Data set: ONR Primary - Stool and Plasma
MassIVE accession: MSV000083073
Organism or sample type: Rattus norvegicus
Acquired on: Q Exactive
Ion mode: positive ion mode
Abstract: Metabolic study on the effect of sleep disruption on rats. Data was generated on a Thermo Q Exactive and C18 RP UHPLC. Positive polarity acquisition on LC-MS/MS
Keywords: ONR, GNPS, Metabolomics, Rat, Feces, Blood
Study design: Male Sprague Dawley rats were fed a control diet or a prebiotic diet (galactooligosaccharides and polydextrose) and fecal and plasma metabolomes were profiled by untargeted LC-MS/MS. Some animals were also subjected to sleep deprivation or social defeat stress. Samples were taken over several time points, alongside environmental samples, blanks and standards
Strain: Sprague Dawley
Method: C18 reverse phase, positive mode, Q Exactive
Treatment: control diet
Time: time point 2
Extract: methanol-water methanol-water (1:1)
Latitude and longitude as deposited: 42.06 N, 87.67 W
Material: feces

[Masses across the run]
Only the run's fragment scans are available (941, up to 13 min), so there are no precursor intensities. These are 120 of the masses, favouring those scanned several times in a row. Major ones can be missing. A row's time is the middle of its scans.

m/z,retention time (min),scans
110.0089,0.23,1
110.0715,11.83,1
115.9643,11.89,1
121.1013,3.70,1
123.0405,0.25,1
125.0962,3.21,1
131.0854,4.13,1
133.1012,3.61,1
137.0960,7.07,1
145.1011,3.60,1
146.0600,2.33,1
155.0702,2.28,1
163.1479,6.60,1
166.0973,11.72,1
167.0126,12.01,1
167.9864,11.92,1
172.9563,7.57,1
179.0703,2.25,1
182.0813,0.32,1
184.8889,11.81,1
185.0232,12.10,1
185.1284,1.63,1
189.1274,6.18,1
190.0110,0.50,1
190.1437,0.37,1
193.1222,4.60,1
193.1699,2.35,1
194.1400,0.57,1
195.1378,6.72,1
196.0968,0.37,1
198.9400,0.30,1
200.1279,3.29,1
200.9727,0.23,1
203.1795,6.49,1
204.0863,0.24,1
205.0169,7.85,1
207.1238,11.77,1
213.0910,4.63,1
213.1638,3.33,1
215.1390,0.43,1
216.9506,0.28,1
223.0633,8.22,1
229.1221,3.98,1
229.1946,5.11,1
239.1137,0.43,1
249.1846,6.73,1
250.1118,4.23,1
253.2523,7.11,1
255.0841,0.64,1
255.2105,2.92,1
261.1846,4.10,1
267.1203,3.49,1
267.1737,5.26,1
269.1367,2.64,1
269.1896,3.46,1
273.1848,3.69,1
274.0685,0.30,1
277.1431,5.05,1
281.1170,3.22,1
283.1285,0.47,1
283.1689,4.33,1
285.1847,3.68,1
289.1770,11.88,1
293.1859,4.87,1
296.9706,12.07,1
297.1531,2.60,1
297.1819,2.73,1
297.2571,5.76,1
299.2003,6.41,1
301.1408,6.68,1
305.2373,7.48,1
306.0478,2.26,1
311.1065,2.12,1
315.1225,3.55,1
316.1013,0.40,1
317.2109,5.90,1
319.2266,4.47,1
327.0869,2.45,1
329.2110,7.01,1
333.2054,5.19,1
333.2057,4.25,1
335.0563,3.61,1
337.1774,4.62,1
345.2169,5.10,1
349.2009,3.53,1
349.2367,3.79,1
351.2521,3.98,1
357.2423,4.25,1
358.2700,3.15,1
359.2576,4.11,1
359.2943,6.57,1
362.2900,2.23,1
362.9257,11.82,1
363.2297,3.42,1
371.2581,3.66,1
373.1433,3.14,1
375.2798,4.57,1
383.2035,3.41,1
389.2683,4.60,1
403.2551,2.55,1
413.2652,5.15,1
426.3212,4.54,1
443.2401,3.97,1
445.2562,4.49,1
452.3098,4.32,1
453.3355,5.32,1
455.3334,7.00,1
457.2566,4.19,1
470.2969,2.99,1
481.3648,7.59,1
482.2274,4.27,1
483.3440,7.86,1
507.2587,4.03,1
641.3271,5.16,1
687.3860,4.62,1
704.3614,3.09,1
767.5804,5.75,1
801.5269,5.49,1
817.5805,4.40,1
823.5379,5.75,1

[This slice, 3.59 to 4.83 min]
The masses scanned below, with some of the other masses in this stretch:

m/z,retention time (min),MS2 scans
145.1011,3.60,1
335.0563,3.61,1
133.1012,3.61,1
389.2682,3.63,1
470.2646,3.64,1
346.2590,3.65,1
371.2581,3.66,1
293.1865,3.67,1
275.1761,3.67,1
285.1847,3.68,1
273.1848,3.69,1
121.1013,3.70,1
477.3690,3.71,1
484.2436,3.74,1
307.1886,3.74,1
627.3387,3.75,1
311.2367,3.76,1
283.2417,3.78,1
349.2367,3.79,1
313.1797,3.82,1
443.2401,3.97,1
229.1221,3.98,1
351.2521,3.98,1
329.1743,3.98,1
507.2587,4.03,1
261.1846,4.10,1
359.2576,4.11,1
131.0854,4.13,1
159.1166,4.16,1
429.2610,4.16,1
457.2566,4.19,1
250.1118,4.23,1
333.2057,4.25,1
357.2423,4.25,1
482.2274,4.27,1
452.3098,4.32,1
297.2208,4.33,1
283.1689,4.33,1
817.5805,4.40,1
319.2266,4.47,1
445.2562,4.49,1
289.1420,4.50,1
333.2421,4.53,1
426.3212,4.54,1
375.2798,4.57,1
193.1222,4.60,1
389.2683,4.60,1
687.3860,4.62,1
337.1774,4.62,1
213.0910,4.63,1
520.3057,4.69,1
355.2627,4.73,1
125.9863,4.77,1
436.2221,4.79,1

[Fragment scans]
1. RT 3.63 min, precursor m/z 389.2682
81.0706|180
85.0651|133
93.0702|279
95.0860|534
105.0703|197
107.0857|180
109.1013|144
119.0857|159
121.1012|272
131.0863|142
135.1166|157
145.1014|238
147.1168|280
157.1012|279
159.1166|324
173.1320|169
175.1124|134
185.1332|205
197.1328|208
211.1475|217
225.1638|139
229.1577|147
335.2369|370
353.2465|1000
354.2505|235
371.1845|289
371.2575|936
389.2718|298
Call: Ion C24H37O4+, likely [M+H-2H2O]+ of C24H40O6; structure open. (p = 0.81). Likely class: Steroids and steroid derivatives.
Possible structures (probability):
- 3beta,7alpha,12alpha-Trihydroxychol-5-en-24-oic Acid, CC(CCC(=O)O)C1CCC2C3C(O)C=C4CC(O)CCC4(C)C3CC(O)C12C as [M+H-H2O]+: 0.11
- CC(CCC(=O)O)C1CCC2C3C(O)C(O)C4CC(O)CCC4(C)C3CC(O)C12C as [M+H-2H2O]+: 0.05
- CC(CCC(=O)O)C1CCC2C3C(=O)C(O)C4CC(O)CCC4(C)C3CCC12C as [M+H-H2O]+: 0.04
- not listed: 0.80
Peak assignments:
- 389.2718 = C24H37O4+ (precursor)
- 371.2575 = C24H35O3+ (loss of H2O)
- 353.2465 = C24H33O2+ (loss of 2 H2O)
- 335.2369 = C24H31O+ (loss of 3 H2O)
- 225.1638 = C17H21+
- 211.1475 = C16H19+
- 197.1328 = C15H17+
- 185.1332 = C14H17+
- 175.1124 = C12H15O+
- 173.1320 = C13H17+
- 159.1166 = C12H15+
- 157.1012 = C12H13+
- 147.1168 = C11H15+
- 145.1014 = C11H13+
- 135.1166 = C10H15+
- 131.0863 = C10H11+
- 121.1012 = C9H13+
- 119.0857 = C9H11+
- 109.1013 = C8H13+
- 107.0857 = C8H11+
- 105.0703 = C8H9+
- 95.0860 = C7H11+
- 93.0702 = C7H9+
- 85.0651 = C5H9O+
- 81.0706 = C6H9+

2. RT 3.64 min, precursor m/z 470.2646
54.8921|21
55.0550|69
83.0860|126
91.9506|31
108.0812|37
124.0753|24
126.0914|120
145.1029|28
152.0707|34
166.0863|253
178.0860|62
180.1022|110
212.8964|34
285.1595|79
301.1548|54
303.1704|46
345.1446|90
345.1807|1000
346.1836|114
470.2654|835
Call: Best ion formula, uncertain: C26H36N3O5+. Possibly formed in the source. (p = 0.86).
Peak assignments:
- 470.2654 = C26H36N3O5+ (precursor)
- 345.1807 = C19H25N2O4+
- 345.1446 = C18H21N2O5+
- 303.1704 = C17H23N2O3+
- 301.1548 = C17H21N2O3+
- 285.1595 = C17H21N2O2+
- 180.1022 = C10H14NO2+
- 178.0860 = C10H12NO2+
- 166.0863 = C9H12NO2+
- 126.0914 = C7H12NO+
- 83.0860 = C6H11+
- 55.0550 = C4H7+

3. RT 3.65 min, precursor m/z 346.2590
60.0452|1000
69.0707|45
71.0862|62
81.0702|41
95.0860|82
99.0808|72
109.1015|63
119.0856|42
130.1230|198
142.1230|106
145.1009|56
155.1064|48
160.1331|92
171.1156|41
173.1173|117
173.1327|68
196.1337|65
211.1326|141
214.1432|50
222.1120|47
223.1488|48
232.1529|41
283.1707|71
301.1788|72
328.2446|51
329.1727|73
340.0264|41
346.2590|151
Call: Small ions: 173.1173 C9H17O3+, 160.1331 C8H18NO2+, 145.1009 C11H13+, 142.1230 C8H16NO+, 130.1230 C7H16NO+, 109.1015 C8H13+, 99.0808 C6H11O+, 95.0860 C7H11+. Formula: undetermined. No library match.

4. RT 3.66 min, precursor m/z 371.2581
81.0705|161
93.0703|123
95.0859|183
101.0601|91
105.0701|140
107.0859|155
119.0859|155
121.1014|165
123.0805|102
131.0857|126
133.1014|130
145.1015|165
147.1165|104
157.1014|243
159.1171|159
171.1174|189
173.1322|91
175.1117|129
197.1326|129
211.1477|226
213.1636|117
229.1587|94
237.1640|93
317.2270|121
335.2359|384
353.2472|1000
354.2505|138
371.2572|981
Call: Ion C24H35O3+, likely [M+H-2H2O]+ of C24H38O5; structure open. (p = 0.78). Likely class: Steroids and steroid derivatives.
Possible structures for C24H38O5 [M+H-2H2O]+ (probability):
- CC(CCC(=O)O)C1CCC2C3C(=CC(O)C12C)C1(C)CCC(O)CC1CC3O: 0.12
- CC(CCC(=O)O)C1CCC2C3C(=O)C(O)C4CC(O)CCC4(C)C3CCC12C: 0.10
- CC(CCC(=O)O)C1CCC2C3C(O)C=C4CC(O)CCC4(C)C3C(O)CC12C: 0.03
- not listed: 0.75
Peak assignments:
- 371.2572 = C24H35O3+ (precursor)
- 353.2472 = C24H33O2+ (loss of H2O)
- 317.2270 = C24H29+ (loss of 3 H2O)
- 237.1640 = C18H21+
- 229.1587 = C16H21O+
- 213.1636 = C16H21+
- 211.1477 = C16H19+
- 197.1326 = C15H17+
- 175.1117 = C12H15O+
- 173.1322 = C13H17+
- 171.1174 = C13H15+
- 159.1171 = C12H15+
- 157.1014 = C12H13+
- 147.1165 = C11H15+
- 145.1015 = C11H13+
- 133.1014 = C10H13+
- 131.0857 = C10H11+
- 123.0805 = C8H11O+
- 121.1014 = C9H13+
- 119.0859 = C9H11+
- 107.0859 = C8H11+
- 105.0701 = C8H9+
- 101.0601 = C5H9O2+
- 95.0859 = C7H11+
- 93.0703 = C7H9+
- 81.0705 = C6H9+

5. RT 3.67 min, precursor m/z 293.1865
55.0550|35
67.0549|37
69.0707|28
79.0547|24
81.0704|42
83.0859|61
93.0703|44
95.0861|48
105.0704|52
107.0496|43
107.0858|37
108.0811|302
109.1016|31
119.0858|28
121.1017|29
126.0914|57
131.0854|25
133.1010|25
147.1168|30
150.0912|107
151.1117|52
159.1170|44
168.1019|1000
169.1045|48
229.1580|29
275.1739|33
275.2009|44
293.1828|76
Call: The ion is C16H25N2O3+. A better scan would help confirm this. (p = 0.92).
Peak assignments:
- 293.1828 = C16H25N2O3+ (precursor)
- 168.1019 = C9H14NO2+
- 159.1170 = C12H15+
- 151.1117 = C10H15O+
- 150.0912 = C9H12NO+
- 126.0914 = C7H12NO+
- 108.0811 = C7H10N+
- 107.0496 = C7H7O+
- 105.0704 = C8H9+
- 95.0861 = C7H11+
- 93.0703 = C7H9+
- 83.0859 = C6H11+
- 81.0704 = C6H9+

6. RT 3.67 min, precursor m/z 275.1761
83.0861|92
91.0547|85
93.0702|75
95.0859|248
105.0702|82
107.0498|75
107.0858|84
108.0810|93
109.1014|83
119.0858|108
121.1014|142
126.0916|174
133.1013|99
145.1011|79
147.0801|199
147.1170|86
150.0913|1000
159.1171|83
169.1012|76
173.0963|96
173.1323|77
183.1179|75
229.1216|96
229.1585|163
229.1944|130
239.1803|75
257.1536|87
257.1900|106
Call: Best ion formula, uncertain: C19H24Na+. This ion alone may not settle the call. Some main peaks are unassigned, so the spectrum may be mixed.

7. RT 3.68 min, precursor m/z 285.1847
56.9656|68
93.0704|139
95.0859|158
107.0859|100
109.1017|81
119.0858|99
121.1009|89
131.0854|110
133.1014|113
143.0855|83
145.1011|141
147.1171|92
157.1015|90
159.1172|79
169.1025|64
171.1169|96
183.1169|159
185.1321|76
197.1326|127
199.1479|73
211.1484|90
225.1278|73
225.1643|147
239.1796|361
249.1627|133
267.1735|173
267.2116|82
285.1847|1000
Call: Neutral losses: H2O to 267.1735, 2 H2O to 249.1627, CH2O2 to 239.1796, C2H4O2 to 225.1643. Small ions: 171.1169 C13H15+, 159.1172 C12H15+, 157.1015 C12H13+, 147.1171 C11H15+, 145.1011 C11H13+, 143.0855 C11H11+, 133.1014 C10H13+, 131.0854 C10H11+, 121.1009 C9H13+, 119.0858 C9H11+, 109.1017 C8H13+, 107.0859 C8H11+, 95.0859 C7H11+, 93.0704 C7H9+. Formula: undetermined. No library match.

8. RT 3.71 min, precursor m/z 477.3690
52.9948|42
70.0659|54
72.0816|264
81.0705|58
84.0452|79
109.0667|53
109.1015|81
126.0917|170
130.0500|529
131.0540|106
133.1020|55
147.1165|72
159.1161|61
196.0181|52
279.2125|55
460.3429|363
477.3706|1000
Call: Ion C28H49N2O4+, likely [M+H]+ of C28H48N2O4; structure open. (p = 0.82).
Possible structures for C28H48N2O4 [M+H]+ (probability):
- CC(CCC(=O)NCCCCN)C1CCC2C3C(=O)C(O)C4CC(O)CCC4(C)C3CCC12C (in silico): 0.11
- CC(CCC(=O)NCCCCN)C1CCC2C3C(=O)CC4CC(O)CCC4(C)C3CC(O)C12C (in silico): 0.03
- not listed: 0.86
Peak assignments:
- 477.3706 = C28H49N2O4+ (precursor)
- 460.3429 = C28H46NO4+ (loss of NH3)
- 159.1161 = C12H15+
- 147.1165 = C11H15+
- 133.1020 = C10H13+
- 130.0500 = C5H8NO3+
- 126.0917 = C7H12NO+
- 109.1015 = C8H13+
- 84.0452 = C4H6NO+
- 81.0705 = C6H9+
- 72.0816 = C4H10N+
- 70.0659 = C4H8N+

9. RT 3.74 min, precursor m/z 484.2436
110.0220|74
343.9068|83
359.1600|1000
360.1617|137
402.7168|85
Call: Best ion formula, uncertain: C26H34N3O6+. (p = 0.61). Likely class: Carboxylic acids and derivatives.
Peak assignments:
- 359.1600 = C19H23N2O5+

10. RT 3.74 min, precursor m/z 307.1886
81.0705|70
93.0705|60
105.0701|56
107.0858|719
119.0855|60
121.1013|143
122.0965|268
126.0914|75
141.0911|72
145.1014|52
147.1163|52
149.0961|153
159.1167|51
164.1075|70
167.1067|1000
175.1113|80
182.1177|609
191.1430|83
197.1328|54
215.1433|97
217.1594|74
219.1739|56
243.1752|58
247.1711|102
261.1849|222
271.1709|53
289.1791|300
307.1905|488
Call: Best ion formula, uncertain: C18H27O4+. (p = 0.80).
Peak assignments:
- 307.1905 = C18H27O4+ (precursor)
- 289.1791 = C18H25O3+ (loss of H2O)
- 261.1849 = C17H25O2+ (loss of CH2O2)
- 243.1752 = C17H23O+ (loss of CH2O2 + H2O)
- 219.1739 = C15H23O+ (loss of C3H4O3)
- 217.1594 = C15H21O+ (loss of C3H6O3)
- 215.1433 = C15H19O+ (loss of C3H8O3)
- 197.1328 = C15H17+
- 191.1430 = C13H19O+
- 175.1113 = C12H15O+
- 167.1067 = C10H15O2+
- 159.1167 = C12H15+
- 149.0961 = C10H13O+
- 147.1163 = C11H15+
- 145.1014 = C11H13+
- 141.0911 = C8H13O2+
- 121.1013 = C9H13+
- 119.0855 = C9H11+
- 107.0858 = C8H11+
- 105.0701 = C8H9+
- 93.0705 = C7H9+
- 81.0705 = C6H9+

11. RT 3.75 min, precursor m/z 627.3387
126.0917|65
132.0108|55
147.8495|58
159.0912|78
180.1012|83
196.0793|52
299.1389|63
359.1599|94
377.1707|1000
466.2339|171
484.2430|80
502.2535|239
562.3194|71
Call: Best ion formula, uncertain: C33H47N4O8+. (p = 0.63).
Peak assignments:
- 502.2535 = C26H36N3O7+
- 484.2430 = C26H34N3O6+
- 466.2339 = C26H32N3O5+
- 377.1707 = C19H25N2O6+
- 359.1599 = C19H23N2O5+
- 299.1389 = C17H19N2O3+
- 180.1012 = C10H14NO2+
- 159.0912 = C10H11N2+
- 126.0917 = C7H12NO+

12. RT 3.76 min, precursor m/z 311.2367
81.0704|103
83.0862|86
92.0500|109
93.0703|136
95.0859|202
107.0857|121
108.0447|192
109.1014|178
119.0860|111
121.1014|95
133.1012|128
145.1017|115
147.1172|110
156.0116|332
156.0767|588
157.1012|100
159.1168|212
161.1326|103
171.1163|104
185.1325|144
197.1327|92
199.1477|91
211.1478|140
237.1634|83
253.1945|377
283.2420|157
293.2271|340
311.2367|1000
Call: Best ion formula, uncertain: C22H31O+. This ion alone may not settle the call. (p = 0.83).
Peak assignments:
- 311.2367 = C22H31O+ (precursor)
- 293.2271 = C22H29+ (loss of H2O)
- 283.2420 = C21H31+ (loss of CO)
- 253.1945 = C19H25+ (loss of C3H6O)
- 237.1634 = C18H21+ (loss of C4H10O)
- 211.1478 = C16H19+
- 199.1477 = C15H19+
- 197.1327 = C15H17+
- 185.1325 = C14H17+
- 171.1163 = C13H15+
- 161.1326 = C12H17+
- 159.1168 = C12H15+
- 157.1012 = C12H13+
- 147.1172 = C11H15+
- 145.1017 = C11H13+
- 133.1012 = C10H13+
- 121.1014 = C9H13+
- 119.0860 = C9H11+
- 109.1014 = C8H13+
- 107.0857 = C8H11+
- 95.0859 = C7H11+
- 93.0703 = C7H9+
- 83.0862 = C6H11+
- 81.0704 = C6H9+

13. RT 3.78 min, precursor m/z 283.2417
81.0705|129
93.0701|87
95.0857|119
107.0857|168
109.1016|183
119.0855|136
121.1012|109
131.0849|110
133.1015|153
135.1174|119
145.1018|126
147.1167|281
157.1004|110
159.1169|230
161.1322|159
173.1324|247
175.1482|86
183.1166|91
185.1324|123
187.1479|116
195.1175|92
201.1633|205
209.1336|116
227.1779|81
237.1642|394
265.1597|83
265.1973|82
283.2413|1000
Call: Small ions: 173.1324 C13H17+, 161.1322 C12H17+, 159.1169 C12H15+, 147.1167 C11H15+, 135.1174 C10H15+, 133.1015 C10H13+, 121.1012 C9H13+, 119.0855 C9H11+, 109.1016 C8H13+, 107.0857 C8H11+, 95.0857 C7H11+, 93.0701 C7H9+. Formula: undetermined. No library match.

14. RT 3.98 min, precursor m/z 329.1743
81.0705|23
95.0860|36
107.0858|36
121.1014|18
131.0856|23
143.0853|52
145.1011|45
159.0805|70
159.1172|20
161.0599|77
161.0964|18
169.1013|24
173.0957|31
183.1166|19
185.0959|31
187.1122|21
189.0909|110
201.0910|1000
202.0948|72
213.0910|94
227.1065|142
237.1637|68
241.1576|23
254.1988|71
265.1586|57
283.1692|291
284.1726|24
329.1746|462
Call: Level 3: related to the [M+H]+ ion of 1,4a-dimethyl-9-oxo-7-propan-2-yl-3,4,10,10a-tetrahydro-2H-phenanthrene-1-carboxylic acid, CC(C)c1ccc2c(c1)C(=O)CC1C(C)(C(=O)O)CCCC21C, with +O -H2 (+13.9793 Da). That gives C20H24O4 ([M+H]+). Treat the relationship as a lead only.
Peak assignments:
- 329.1746 = C20H25O4+ (precursor)
- 283.1692 = C19H23O2+ (loss of CH2O2)
- 265.1586 = C19H21O+ (loss of CH2O2 + H2O)
- 227.1065 = C15H15O2+
- 213.0910 = C14H13O2+
- 201.0910 = C13H13O2+
- 187.1122 = C13H15O+
- 173.0957 = C12H13O+
- 161.0964 = C11H13O+
- 161.0599 = C10H9O2+
- 131.0856 = C10H11+
- 107.0858 = C8H11+

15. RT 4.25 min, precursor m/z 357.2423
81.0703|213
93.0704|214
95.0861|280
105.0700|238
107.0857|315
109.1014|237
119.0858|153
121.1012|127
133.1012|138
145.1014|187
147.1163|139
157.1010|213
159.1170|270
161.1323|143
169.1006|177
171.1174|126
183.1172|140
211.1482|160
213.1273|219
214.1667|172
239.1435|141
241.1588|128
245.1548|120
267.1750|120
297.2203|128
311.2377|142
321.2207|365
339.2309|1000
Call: Level 3: related to the [M+H-H2O]+ ion of Gitoxigenin, CC12CCC(O)CC1CCC1C2CCC2(C)C(C3=CC(=O)OC3)C(O)CC12O, with -O (-15.9949 Da). That gives C23H33O3+. The formula is firmer than the structure.
Peak assignments:
- 339.2309 = C23H31O2+ (loss of H2O)
- 321.2207 = C23H29O+ (loss of 2 H2O)
- 211.1482 = C16H19+
- 183.1172 = C14H15+
- 171.1174 = C13H15+
- 169.1006 = C13H13+
- 161.1323 = C12H17+
- 159.1170 = C12H15+
- 157.1010 = C12H13+
- 147.1163 = C11H15+
- 145.1014 = C11H13+
- 133.1012 = C10H13+
- 121.1012 = C9H13+
- 119.0858 = C9H11+
- 109.1014 = C8H13+
- 107.0857 = C8H11+
- 105.0700 = C8H9+
- 95.0861 = C7H11+
- 93.0704 = C7H9+
- 81.0703 = C6H9+

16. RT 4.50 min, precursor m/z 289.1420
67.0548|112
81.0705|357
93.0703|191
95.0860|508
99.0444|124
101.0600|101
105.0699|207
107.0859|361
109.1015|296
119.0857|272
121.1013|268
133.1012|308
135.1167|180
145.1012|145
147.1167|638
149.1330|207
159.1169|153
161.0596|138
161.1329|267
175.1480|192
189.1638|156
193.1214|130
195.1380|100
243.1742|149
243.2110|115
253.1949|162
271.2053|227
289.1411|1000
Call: Best ion formula, uncertain: C15H22NaO4+. (p = 0.65).
Peak assignments:
- 289.1411 = C15H22NaO4+ (precursor)
- 195.1380 = C12H19O2+ (loss of C3H3NaO2)
- 193.1214 = C12H17O2+ (loss of C3H5NaO2)
- 175.1480 = C13H19+
- 161.1329 = C12H17+
- 161.0596 = C10H9O2+
- 159.1169 = C12H15+
- 149.1330 = C11H17+
- 147.1167 = C11H15+
- 145.1012 = C11H13+
- 135.1167 = C10H15+
- 133.1012 = C10H13+
- 121.1013 = C9H13+
- 119.0857 = C9H11+
- 109.1015 = C8H13+
- 107.0859 = C8H11+
- 105.0699 = C8H9+
- 101.0600 = C5H9O2+
- 99.0444 = C5H7O2+
- 95.0860 = C7H11+
- 93.0703 = C7H9+
- 81.0705 = C6H9+
- 67.0548 = C5H7+

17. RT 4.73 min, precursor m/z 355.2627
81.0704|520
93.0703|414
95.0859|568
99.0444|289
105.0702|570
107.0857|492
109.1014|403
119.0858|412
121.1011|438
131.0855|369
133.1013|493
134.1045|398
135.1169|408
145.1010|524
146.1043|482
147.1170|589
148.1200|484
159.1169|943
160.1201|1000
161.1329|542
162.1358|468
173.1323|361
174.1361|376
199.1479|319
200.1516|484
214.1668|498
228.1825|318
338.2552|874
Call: Best ion formula, uncertain: C24H35O2+. (p = 0.58).
Peak assignments:
- 199.1479 = C15H19+
- 173.1323 = C13H17+
- 161.1329 = C12H17+
- 159.1169 = C12H15+
- 147.1170 = C11H15+
- 145.1010 = C11H13+
- 135.1169 = C10H15+
- 133.1013 = C10H13+
- 131.0855 = C10H11+
- 121.1011 = C9H13+
- 119.0858 = C9H11+
- 109.1014 = C8H13+
- 107.0857 = C8H11+
- 105.0702 = C8H9+
- 99.0444 = C5H7O2+
- 95.0859 = C7H11+
- 93.0703 = C7H9+
- 81.0704 = C6H9+

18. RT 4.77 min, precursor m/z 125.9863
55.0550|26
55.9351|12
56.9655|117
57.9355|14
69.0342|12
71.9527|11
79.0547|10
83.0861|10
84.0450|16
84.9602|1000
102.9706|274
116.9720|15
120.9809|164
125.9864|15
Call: Reads as calcium adduct ion (CaC3H4NO2+). (p = 0.65)

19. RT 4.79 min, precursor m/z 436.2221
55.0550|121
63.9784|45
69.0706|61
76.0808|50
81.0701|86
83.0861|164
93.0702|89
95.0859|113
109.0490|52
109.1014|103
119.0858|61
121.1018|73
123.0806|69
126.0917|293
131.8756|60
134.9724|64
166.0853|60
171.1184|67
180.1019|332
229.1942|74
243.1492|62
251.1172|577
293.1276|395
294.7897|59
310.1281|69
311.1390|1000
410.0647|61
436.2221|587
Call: Small ions: 126.0917 C7H12NO+, 123.0806 C8H11O+, 119.0858 C9H11+, 109.1014 C8H13+, 95.0859 C7H11+, 93.0702 C7H9+, 83.0861 C6H11+, 81.0701 C6H9+. Formula: undetermined. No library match.

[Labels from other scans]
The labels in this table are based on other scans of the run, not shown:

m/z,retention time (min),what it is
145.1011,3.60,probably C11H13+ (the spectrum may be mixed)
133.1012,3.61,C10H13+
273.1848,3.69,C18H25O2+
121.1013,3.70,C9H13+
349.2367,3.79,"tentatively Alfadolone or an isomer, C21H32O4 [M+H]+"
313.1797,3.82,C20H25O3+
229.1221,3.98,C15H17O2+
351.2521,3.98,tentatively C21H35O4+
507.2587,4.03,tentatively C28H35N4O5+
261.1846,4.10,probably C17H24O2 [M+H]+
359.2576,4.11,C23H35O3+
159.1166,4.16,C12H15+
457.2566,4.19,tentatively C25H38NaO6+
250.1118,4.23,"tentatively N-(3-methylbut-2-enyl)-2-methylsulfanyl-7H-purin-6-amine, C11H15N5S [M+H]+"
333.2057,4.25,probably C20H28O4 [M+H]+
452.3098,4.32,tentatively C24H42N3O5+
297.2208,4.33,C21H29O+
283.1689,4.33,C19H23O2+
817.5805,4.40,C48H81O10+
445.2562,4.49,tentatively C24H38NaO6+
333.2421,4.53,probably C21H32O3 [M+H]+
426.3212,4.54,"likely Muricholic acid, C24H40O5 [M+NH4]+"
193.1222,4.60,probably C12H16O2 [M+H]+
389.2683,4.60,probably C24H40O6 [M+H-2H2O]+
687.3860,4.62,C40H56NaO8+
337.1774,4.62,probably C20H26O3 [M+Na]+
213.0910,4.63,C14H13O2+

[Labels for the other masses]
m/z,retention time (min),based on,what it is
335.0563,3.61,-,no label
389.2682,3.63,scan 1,probably C24H40O6 [M+H-2H2O]+
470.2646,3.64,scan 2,tentatively C26H36N3O5+
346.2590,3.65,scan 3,no label
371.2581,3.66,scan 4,probably C24H38O5 [M+H-2H2O]+
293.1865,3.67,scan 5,probably C16H25N2O3+
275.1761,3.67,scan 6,tentatively C19H24Na+ (the spectrum may be mixed)
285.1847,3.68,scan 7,no label
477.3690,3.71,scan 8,probably C28H48N2O4 [M+H]+
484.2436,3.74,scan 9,tentatively C26H34N3O6+
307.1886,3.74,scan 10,tentatively C18H27O4+
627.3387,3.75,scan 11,tentatively C33H47N4O8+
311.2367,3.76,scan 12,tentatively C22H31O+
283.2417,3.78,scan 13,no label
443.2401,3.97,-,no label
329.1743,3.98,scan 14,probably C20H24O4 [M+H]+
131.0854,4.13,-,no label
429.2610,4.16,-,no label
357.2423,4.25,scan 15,C23H33O3+
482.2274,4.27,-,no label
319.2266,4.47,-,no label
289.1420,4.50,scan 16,tentatively C15H22NaO4+
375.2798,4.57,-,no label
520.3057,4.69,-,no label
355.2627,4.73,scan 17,tentatively C24H35O2+
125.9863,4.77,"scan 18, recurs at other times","probably a calcium adduct ion (perhaps background, or a peak's tail)"
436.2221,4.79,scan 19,no label